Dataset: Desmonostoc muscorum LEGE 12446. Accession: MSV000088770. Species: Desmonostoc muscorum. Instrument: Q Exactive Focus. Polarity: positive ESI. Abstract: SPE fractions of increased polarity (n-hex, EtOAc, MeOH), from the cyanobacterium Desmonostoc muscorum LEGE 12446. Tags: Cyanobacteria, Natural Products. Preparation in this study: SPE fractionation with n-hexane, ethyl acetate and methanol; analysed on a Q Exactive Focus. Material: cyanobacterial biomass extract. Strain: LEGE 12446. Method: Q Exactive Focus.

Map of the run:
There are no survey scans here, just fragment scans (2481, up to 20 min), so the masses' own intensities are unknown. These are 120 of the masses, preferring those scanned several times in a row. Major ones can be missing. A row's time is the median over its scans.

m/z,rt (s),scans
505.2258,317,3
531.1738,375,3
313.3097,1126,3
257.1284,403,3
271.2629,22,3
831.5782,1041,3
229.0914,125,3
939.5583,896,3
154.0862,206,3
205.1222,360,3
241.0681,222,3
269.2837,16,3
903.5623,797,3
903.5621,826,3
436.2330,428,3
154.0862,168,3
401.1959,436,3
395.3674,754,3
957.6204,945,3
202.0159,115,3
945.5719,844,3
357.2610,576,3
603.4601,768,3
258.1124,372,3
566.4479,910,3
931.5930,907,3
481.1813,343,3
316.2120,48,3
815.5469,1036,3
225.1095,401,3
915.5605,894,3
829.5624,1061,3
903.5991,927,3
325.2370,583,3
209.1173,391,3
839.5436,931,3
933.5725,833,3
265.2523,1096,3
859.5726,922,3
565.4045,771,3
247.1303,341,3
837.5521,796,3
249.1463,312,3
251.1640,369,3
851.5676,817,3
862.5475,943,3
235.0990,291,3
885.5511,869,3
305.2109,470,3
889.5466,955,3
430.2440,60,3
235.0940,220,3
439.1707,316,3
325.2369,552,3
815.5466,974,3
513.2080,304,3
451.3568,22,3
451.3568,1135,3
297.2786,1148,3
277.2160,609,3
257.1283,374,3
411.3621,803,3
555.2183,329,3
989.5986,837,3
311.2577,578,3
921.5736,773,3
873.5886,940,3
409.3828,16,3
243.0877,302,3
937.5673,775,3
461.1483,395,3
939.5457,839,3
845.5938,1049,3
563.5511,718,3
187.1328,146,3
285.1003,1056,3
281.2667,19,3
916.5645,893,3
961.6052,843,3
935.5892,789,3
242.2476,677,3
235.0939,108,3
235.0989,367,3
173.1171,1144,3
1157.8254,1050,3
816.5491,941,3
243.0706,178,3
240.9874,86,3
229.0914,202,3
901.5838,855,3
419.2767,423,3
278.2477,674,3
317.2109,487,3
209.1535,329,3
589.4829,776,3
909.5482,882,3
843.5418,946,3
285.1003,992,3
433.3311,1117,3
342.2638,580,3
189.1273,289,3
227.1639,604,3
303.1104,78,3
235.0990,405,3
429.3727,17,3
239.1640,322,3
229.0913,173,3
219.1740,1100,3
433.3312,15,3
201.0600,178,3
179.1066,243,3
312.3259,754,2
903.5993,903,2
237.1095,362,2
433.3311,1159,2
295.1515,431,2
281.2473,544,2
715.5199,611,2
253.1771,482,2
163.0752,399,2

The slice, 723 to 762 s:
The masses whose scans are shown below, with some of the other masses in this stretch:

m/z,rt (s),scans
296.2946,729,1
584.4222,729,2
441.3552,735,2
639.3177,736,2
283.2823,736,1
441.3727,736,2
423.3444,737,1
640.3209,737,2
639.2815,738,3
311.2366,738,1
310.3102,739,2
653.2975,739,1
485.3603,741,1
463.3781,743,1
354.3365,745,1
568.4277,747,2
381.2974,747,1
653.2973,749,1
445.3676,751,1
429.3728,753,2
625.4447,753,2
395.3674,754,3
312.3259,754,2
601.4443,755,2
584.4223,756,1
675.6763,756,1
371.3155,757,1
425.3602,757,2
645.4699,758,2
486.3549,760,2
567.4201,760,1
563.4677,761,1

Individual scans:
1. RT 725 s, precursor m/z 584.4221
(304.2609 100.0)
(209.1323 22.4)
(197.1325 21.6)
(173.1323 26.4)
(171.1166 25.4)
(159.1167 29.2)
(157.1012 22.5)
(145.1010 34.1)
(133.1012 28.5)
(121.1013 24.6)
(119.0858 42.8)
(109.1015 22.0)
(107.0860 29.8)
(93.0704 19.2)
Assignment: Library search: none. No formula scored well. By mass alone: 119.0858 C9H11+, 109.1015 C8H13+, 107.0860 C8H11+, 93.0704 C7H9+.

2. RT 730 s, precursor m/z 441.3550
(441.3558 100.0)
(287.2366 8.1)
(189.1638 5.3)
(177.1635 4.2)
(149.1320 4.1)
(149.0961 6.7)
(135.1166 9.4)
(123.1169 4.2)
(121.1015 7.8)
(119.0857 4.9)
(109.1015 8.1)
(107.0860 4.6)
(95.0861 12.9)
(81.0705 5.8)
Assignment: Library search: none. No formula scored well. By mass alone: 121.1015 C9H13+, 109.1015 C8H13+, 107.0860 C8H11+, 95.0861 C7H11+, 81.0705 C6H9+.

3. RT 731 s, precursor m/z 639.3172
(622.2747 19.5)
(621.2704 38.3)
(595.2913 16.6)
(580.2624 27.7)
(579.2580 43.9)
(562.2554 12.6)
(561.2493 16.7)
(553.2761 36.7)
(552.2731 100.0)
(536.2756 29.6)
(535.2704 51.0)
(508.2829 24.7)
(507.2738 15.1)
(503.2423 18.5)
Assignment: Tentative composition C37H43N4O6+.

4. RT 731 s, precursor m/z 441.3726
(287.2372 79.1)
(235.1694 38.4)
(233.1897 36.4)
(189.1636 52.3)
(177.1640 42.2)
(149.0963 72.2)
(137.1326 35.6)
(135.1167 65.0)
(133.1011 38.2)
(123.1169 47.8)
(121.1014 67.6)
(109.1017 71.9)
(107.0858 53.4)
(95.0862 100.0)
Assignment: Ion C30H49O2+, likely [M+H]+ of C30H48O2; structure open. (p = 0.99). Likely class: Prenol lipids.
Annotated peaks: m/z 95.0862 C7H11+; m/z 107.0858 C8H11+; m/z 109.1017 C8H13+; m/z 121.1014 C9H13+; m/z 123.1169 C9H15+; m/z 133.1011 C10H13+; m/z 135.1167 C10H15+; m/z 137.1326 C10H17+; m/z 149.0963 C10H13O+; m/z 177.1640 C13H21+
Chance of each structure for C30H48O2 [M+H]+: 11-oxo-beta-amyrin, CC1(C)CCC2(C)CCC3(C)C(=CC(=O)C4C5(C)CCC(O)C(C)(C)C5CCC43C)C2C1: 0.28; 11-oxo-alpha-amyrin, CC1CCC2(C)CCC3(C)C(=CC(=O)C4C5(C)CCC(O)C(C)(C)C5CCC43C)C2C1C: 0.17; not listed: 0.55

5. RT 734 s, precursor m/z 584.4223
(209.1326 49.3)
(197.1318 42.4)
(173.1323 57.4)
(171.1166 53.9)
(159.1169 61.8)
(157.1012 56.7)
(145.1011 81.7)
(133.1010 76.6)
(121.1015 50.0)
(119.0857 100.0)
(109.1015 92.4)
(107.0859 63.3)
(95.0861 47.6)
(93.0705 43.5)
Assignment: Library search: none. No formula scored well. By mass alone: 121.1015 C9H13+, 109.1015 C8H13+, 107.0859 C8H11+, 95.0861 C7H11+, 93.0705 C7H9+.

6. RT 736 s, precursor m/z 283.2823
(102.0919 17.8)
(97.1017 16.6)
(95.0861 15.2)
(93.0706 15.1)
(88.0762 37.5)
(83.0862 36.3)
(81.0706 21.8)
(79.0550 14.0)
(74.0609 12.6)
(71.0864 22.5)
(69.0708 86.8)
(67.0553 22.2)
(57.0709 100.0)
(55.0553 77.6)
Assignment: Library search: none. No formula scored well. By mass alone: 83.0862 C6H11+, 81.0706 C6H9+, 79.0550 C6H7+, 74.0609 C3H8NO+, 71.0864 C5H11+, 69.0708 C5H9+.

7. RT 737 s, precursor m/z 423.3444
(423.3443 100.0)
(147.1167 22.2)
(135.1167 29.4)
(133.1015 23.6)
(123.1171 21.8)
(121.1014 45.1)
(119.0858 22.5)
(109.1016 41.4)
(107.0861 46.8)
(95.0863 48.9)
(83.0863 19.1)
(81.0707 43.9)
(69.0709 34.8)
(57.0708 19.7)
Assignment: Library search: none. No formula scored well. By mass alone: 133.1015 C10H13+, 121.1014 C9H13+, 119.0858 C9H11+, 109.1016 C8H13+, 107.0861 C8H11+, 95.0863 C7H11+, 83.0863 C6H11+, 81.0707 C6H9+.

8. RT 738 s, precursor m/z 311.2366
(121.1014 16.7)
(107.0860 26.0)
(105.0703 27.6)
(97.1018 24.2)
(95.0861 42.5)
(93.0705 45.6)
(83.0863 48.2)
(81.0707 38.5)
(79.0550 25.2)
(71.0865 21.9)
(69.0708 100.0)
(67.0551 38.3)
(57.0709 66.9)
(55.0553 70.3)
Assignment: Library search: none. No formula scored well. By mass alone: 107.0860 C8H11+, 105.0703 C8H9+, 97.1018 C7H13+, 95.0861 C7H11+, 93.0705 C7H9+, 83.0863 C6H11+, 81.0707 C6H9+, 79.0550 C6H7+, 69.0708 C5H9+, 67.0551 C5H7+.

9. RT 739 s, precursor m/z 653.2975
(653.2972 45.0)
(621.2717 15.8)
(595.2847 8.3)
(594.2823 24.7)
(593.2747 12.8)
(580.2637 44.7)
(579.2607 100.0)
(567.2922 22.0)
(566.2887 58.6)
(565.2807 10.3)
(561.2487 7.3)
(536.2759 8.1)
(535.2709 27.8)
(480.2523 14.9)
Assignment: Ion C37H41N4O7+, likely [M+H]+ of C37H40N4O7; structure open.

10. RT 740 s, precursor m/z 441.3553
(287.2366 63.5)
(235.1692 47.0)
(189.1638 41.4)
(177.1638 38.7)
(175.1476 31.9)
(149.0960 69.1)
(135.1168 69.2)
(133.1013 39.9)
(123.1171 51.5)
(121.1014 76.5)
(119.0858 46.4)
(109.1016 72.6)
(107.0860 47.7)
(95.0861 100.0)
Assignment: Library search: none. No formula scored well. By mass alone: 123.1171 C9H15+, 121.1014 C9H13+, 119.0858 C9H11+, 109.1016 C8H13+, 107.0860 C8H11+, 95.0861 C7H11+.

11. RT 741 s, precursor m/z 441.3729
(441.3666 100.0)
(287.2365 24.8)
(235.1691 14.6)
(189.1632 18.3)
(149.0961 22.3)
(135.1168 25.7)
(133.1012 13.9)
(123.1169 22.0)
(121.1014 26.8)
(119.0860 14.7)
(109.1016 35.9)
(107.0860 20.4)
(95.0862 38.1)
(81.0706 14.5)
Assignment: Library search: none. Ranked ion formulas (unconfirmed): C30H49O2+ 0.87. If C30H49O2+: fragment formulas: 149.0961 C10H13O+, 135.1168 C10H15+, 133.1012 C10H13+, 123.1169 C9H15+, 121.1014 C9H13+, 119.0860 C9H11+, 109.1016 C8H13+, 107.0860 C8H11+, 95.0862 C7H11+, 81.0706 C6H9+.

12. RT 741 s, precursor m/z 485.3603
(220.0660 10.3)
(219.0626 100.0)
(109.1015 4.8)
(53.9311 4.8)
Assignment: Composition C29H50NaO4+; not identified further. Another ion of the same compound would help confirm this.

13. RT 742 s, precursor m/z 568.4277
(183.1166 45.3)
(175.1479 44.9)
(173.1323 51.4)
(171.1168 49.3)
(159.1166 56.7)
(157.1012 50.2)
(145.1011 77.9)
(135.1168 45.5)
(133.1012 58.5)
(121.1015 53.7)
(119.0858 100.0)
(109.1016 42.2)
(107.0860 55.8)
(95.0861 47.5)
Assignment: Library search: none. No formula scored well. By mass alone: 121.1015 C9H13+, 119.0858 C9H11+, 109.1016 C8H13+, 107.0860 C8H11+, 95.0861 C7H11+.

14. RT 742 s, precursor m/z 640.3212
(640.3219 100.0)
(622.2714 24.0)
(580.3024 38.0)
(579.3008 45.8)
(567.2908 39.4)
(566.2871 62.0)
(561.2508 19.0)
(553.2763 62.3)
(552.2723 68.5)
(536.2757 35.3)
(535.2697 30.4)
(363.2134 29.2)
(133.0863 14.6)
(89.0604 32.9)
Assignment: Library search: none. No formula scored well. By mass alone: 133.0863 C6H13O3+, 89.0604 C4H9O2+. Commonly read as 133.0863 (polyethylene glycol unit), 89.0604 (polyethylene glycol unit), though other structures fit.

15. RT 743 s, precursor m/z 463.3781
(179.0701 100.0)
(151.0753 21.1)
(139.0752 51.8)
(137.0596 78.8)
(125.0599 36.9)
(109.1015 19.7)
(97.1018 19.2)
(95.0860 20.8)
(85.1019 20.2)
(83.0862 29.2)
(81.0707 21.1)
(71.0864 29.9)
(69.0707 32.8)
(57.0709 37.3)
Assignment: Ion C29H51O4+, likely [M+H]+ of C29H50O4; structure open. (p = 0.93).
Annotated peaks: m/z 57.0709 C4H9+; m/z 69.0707 C5H9+; m/z 71.0864 C5H11+; m/z 81.0707 C6H9+; m/z 83.0862 C6H11+; m/z 85.1019 C6H13+; m/z 95.0860 C7H11+; m/z 97.1018 C7H13+; m/z 109.1015 C8H13+; m/z 125.0599 C7H9O2+; m/z 137.0596 C8H9O2+; m/z 151.0753 C9H11O2+
Chance of each structure for C29H50O4 [M+H]+: CC(=O)C12OC(C)(CCCC(C)CCCC(C)CCCC(C)C)CCC1(O)C(=O)C(C)=C2C: 0.06; Alpha-Tocospiro A, CC(=O)C1(O)C(C)=C(C)C(=O)C12CCC(C)(CCCC(C)CCCC(C)CCCC(C)C)O2: 0.06; CC1=C2CCC(C)(CCCC(C)CCCC(C)CCCC(C)C)OC23OC3(C)C(C)(O)C1=O: 0.04; not listed: 0.84

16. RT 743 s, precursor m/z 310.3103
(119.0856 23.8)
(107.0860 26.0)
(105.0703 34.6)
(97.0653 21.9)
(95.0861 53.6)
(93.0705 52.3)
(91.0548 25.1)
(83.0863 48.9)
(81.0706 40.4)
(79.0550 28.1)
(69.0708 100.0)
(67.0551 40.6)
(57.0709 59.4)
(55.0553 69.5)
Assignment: Tentatively the lipid FA 20:1 amide (C20H39NO, [M+H]+). (p = 0.68).
Annotated peaks: m/z 55.0553 C4H7+; m/z 57.0709 C4H9+; m/z 67.0551 C5H7+; m/z 69.0708 C5H9+; m/z 79.0550 C6H7+; m/z 81.0706 C6H9+; m/z 83.0863 C6H11+; m/z 91.0548 C7H7+; m/z 93.0705 C7H9+; m/z 95.0861 C7H11+; m/z 97.0653 C6H9O+; m/z 105.0703 C8H9+; m/z 107.0860 C8H11+; m/z 119.0856 C9H11+

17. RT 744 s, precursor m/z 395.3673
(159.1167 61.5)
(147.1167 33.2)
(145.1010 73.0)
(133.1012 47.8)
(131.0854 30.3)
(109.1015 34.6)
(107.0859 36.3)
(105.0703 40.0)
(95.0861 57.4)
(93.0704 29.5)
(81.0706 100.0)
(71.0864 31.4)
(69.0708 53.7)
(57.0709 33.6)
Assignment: Ion C29H47+, likely [M+H-2H2O]+ of C29H50O2; structure open. (p = 0.86). Likely class: Steroids and steroid derivatives.
Annotated peaks: m/z 57.0709 C4H9+; m/z 69.0708 C5H9+; m/z 71.0864 C5H11+; m/z 81.0706 C6H9+; m/z 93.0704 C7H9+; m/z 95.0861 C7H11+; m/z 105.0703 C8H9+; m/z 107.0859 C8H11+; m/z 109.1015 C8H13+; m/z 131.0854 C10H11+; m/z 133.1012 C10H13+

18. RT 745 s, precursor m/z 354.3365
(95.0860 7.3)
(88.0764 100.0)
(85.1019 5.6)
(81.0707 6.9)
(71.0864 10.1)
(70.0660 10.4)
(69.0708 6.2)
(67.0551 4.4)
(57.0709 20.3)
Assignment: Ion C22H44NO2+, likely [M+H]+ of C22H43NO2; structure open. (p = 0.89).
Annotated peaks: m/z 57.0709 C4H9+; m/z 67.0551 C5H7+; m/z 69.0708 C5H9+; m/z 70.0660 C4H8N+; m/z 71.0864 C5H11+; m/z 81.0707 C6H9+; m/z 85.1019 C6H13+; m/z 88.0764 C4H10NO+; m/z 95.0860 C7H11+
Chance of each structure for C22H43NO2 [M+H]+: 1-morpholin-4-yloctadecan-1-one, CCCCCCCCCCCCCCCCCC(=O)N1CCOCC1: 0.27; not listed: 0.73

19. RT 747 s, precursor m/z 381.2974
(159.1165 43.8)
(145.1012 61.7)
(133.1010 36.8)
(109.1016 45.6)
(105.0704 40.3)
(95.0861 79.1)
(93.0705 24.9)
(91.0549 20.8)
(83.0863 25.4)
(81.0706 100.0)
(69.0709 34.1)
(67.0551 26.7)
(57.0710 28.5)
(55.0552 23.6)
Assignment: Tentative composition C21H42NaO4+. This spectrum alone may not be enough to confirm it. (p = 0.63).
Annotated peaks: m/z 55.0552 C4H7+; m/z 57.0710 C4H9+; m/z 67.0551 C5H7+; m/z 69.0709 C5H9+; m/z 81.0706 C6H9+; m/z 83.0863 C6H11+; m/z 91.0549 C7H7+; m/z 93.0705 C7H9+; m/z 95.0861 C7H11+; m/z 105.0704 C8H9+; m/z 109.1016 C8H13+; m/z 145.1012 C11H13+

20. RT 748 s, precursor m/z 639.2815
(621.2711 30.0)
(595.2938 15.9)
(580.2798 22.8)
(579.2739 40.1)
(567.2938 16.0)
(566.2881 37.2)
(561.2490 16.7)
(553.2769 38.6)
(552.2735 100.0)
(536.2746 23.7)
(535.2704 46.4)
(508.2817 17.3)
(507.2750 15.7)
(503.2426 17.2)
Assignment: Tentative composition C36H39N4O7+. This spectrum alone may not be enough to confirm it.

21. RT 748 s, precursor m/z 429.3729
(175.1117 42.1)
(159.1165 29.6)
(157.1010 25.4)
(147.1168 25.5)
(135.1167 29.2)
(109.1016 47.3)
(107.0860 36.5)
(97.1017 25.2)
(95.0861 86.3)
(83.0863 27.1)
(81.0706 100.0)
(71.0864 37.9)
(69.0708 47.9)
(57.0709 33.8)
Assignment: [M+H]+ of C29H48O2; a weak lead is CCC(CCC(C)C1CCC2C3C(=O)C=C4CC(O)CCC4(C)C3CCC12C)C(C)C or something close to it. (p = 0.51). Likely class: Steroids and steroid derivatives.
Annotated peaks: m/z 57.0709 C4H9+; m/z 69.0708 C5H9+; m/z 71.0864 C5H11+; m/z 81.0706 C6H9+; m/z 83.0863 C6H11+; m/z 95.0861 C7H11+; m/z 97.1017 C7H13+; m/z 107.0860 C8H11+; m/z 109.1016 C8H13+; m/z 135.1167 C10H15+; m/z 147.1168 C11H15+
Chance of each structure for C29H48O2 [M+H]+: CCC(CCC(C)C1CCC2C3C(=O)C=C4CC(O)CCC4(C)C3CCC12C)C(C)C: 0.34; Stigmastane-3,6-dione, CCC(CCC(C)C1CCC2C3CC(=O)C4CC(=O)CCC4(C)C3CCC12C)C(C)C: 0.08; CCC(CCC(C)C1CCC2C3C(C=O)=C4CC(O)CCC4(C)C3CCC12C)C(C)C: 0.04; CCC(CCC(C)C1CCC2C3C(=O)C(=O)C4CCCCC4(C)C3CCC12C)C(C)C: 0.03; not listed: 0.51

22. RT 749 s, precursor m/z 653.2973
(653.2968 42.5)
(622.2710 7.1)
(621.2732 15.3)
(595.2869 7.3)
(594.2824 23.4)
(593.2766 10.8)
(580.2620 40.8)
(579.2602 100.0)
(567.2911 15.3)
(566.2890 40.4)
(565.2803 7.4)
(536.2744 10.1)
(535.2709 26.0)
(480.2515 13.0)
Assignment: Ion C37H41N4O7+, likely [M+H]+ of C37H40N4O7; structure open.

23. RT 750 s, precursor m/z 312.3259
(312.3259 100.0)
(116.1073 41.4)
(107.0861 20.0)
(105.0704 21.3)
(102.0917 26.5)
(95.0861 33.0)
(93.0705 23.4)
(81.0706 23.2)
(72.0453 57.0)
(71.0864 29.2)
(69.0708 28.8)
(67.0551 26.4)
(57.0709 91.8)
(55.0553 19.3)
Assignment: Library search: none. No formula scored well. By mass alone: 116.1073 C6H14NO+, 107.0861 C8H11+, 105.0704 C8H9+, 102.0917 C5H12NO+, 95.0861 C7H11+, 93.0705 C7H9+, 81.0706 C6H9+, 72.0453 C3H6NO+, 71.0864 C5H11+, 69.0708 C5H9+, 67.0551 C5H7+.

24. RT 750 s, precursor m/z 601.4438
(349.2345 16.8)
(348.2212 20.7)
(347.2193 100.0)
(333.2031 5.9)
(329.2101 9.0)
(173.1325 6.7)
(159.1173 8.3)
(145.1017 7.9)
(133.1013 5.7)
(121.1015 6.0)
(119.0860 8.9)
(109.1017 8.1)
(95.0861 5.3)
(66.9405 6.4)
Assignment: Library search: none. No formula scored well. By mass alone: 159.1173 C12H15+, 145.1017 C11H13+, 121.1015 C9H13+, 119.0860 C9H11+, 109.1017 C8H13+, 95.0861 C7H11+.

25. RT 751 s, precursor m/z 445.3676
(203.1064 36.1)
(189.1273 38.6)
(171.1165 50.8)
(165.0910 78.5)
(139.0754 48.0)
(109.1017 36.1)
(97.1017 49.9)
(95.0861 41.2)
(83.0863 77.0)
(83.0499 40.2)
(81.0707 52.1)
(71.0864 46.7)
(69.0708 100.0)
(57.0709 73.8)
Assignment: Tentative composition C29H49O3+. (p = 0.51).
Annotated peaks: m/z 57.0709 C4H9+; m/z 69.0708 C5H9+; m/z 71.0864 C5H11+; m/z 81.0707 C6H9+; m/z 83.0499 C5H7O+; m/z 83.0863 C6H11+; m/z 95.0861 C7H11+; m/z 97.1017 C7H13+; m/z 109.1017 C8H13+; m/z 139.0754 C8H11O2+

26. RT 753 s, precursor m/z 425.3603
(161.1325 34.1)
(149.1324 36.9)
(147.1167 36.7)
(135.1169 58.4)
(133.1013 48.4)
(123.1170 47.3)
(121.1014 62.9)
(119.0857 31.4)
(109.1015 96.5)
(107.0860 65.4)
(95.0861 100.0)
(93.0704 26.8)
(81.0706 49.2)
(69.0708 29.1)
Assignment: Ion C24H50NaO4+, likely [M+Na]+ of C24H50O4; structure open. (p = 0.84).
Annotated peaks: m/z 69.0708 C5H9+; m/z 81.0706 C6H9+; m/z 93.0704 C7H9+; m/z 95.0861 C7H11+; m/z 107.0860 C8H11+; m/z 109.1015 C8H13+; m/z 119.0857 C9H11+; m/z 121.1014 C9H13+; m/z 123.1170 C9H15+; m/z 133.1013 C10H13+; m/z 135.1169 C10H15+; m/z 149.1324 C11H17+; m/z 161.1325 C12H17+

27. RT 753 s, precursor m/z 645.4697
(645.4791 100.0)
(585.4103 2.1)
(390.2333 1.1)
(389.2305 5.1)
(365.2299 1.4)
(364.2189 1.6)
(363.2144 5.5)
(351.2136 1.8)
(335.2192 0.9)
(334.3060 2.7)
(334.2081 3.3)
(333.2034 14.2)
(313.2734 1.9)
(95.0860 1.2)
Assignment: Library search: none. No formula scored well. By mass alone: 95.0860 C7H11+.

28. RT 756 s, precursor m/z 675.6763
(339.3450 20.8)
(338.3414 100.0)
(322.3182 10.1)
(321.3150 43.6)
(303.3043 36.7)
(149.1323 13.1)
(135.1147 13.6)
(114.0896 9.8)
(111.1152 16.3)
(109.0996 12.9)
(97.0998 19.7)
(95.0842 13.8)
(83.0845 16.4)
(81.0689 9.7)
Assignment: Composition C44H87N2O2+; not identified further. This scan alone may not settle the call.

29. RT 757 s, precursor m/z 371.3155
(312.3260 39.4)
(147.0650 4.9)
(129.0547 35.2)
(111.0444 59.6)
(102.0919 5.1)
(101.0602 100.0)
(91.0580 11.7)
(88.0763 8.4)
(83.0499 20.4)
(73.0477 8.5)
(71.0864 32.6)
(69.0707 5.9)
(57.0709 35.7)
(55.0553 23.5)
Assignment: [M+H]+ of C22H42O4, probably Di(2-ethylhexyl) adipate, CCCCC(CC)COC(=O)CCCCC(=O)OCC(CC)CCCC. (p = 0.83). Likely class: Fatty Acyls.
Annotated peaks: m/z 55.0553 C4H7+; m/z 57.0709 C4H9+ (piece *CCCC); m/z 69.0707 C5H9+; m/z 71.0864 C5H11+; m/z 83.0499 C5H7O+; m/z 101.0602 C5H9O2+; m/z 111.0444 C6H7O2+; m/z 129.0547 C6H9O3+
Chance of each structure for C22H42O4 [M+H]+: Di(2-ethylhexyl) adipate, CCCCC(CC)COC(=O)CCCCC(=O)OCC(CC)CCCC: 0.83; not listed: 0.17

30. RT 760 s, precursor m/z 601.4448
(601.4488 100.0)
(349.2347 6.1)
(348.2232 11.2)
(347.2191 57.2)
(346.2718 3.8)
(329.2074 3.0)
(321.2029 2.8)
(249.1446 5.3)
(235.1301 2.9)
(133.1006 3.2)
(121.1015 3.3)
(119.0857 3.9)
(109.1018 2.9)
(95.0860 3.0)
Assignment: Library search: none. No formula scored well. By mass alone: 121.1015 C9H13+, 109.1018 C8H13+, 95.0860 C7H11+.

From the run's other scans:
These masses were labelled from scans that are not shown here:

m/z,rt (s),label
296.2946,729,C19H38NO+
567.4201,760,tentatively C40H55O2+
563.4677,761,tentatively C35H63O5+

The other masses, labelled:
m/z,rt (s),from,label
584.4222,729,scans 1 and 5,unknown
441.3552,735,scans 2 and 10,unknown
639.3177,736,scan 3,tentatively C37H43N4O6+
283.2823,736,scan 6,unknown
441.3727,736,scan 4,probably C30H48O2 [M+H]+
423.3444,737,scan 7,unknown
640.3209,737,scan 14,unknown
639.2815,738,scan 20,tentatively C36H39N4O7+
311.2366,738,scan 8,unknown
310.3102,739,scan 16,"tentatively FA 20:1 amide, C20H39NO [M+H]+"
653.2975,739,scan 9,probably C37H40N4O7 [M+H]+
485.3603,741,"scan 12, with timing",probably [M+Na]+ of the molecule that gives 463.3781 (C29H50O4)
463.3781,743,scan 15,probably C29H50O4 [M+H]+
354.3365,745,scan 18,probably C22H43NO2 [M+H]+
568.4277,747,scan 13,unknown
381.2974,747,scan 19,tentatively C21H42NaO4+
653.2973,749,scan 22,probably C37H40N4O7 [M+H]+
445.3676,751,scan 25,tentatively C29H49O3+
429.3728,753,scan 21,"tentatively CCC(CCC(C)C1CCC2C3C(=O)C=C4CC(O)CCC4(C)C3CCC12C)C(C)C or an isomer, C29H48O2 [M+H]+"
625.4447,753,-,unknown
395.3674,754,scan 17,probably C29H50O2 [M+H-2H2O]+
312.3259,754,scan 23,unknown
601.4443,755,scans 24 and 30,unknown
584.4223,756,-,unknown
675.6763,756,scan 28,probably C44H87N2O2+
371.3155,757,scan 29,"likely Di(2-ethylhexyl) adipate, C22H42O4 [M+H]+, usually a lab contaminant"
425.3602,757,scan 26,probably C24H50O4 [M+Na]+
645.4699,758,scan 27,unknown
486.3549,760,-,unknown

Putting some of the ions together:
- At 743 s, 2 masses probably come from one molecule, C29H50O4: 463.3781 [M+H]+ and 485.3603 [M+Na]+.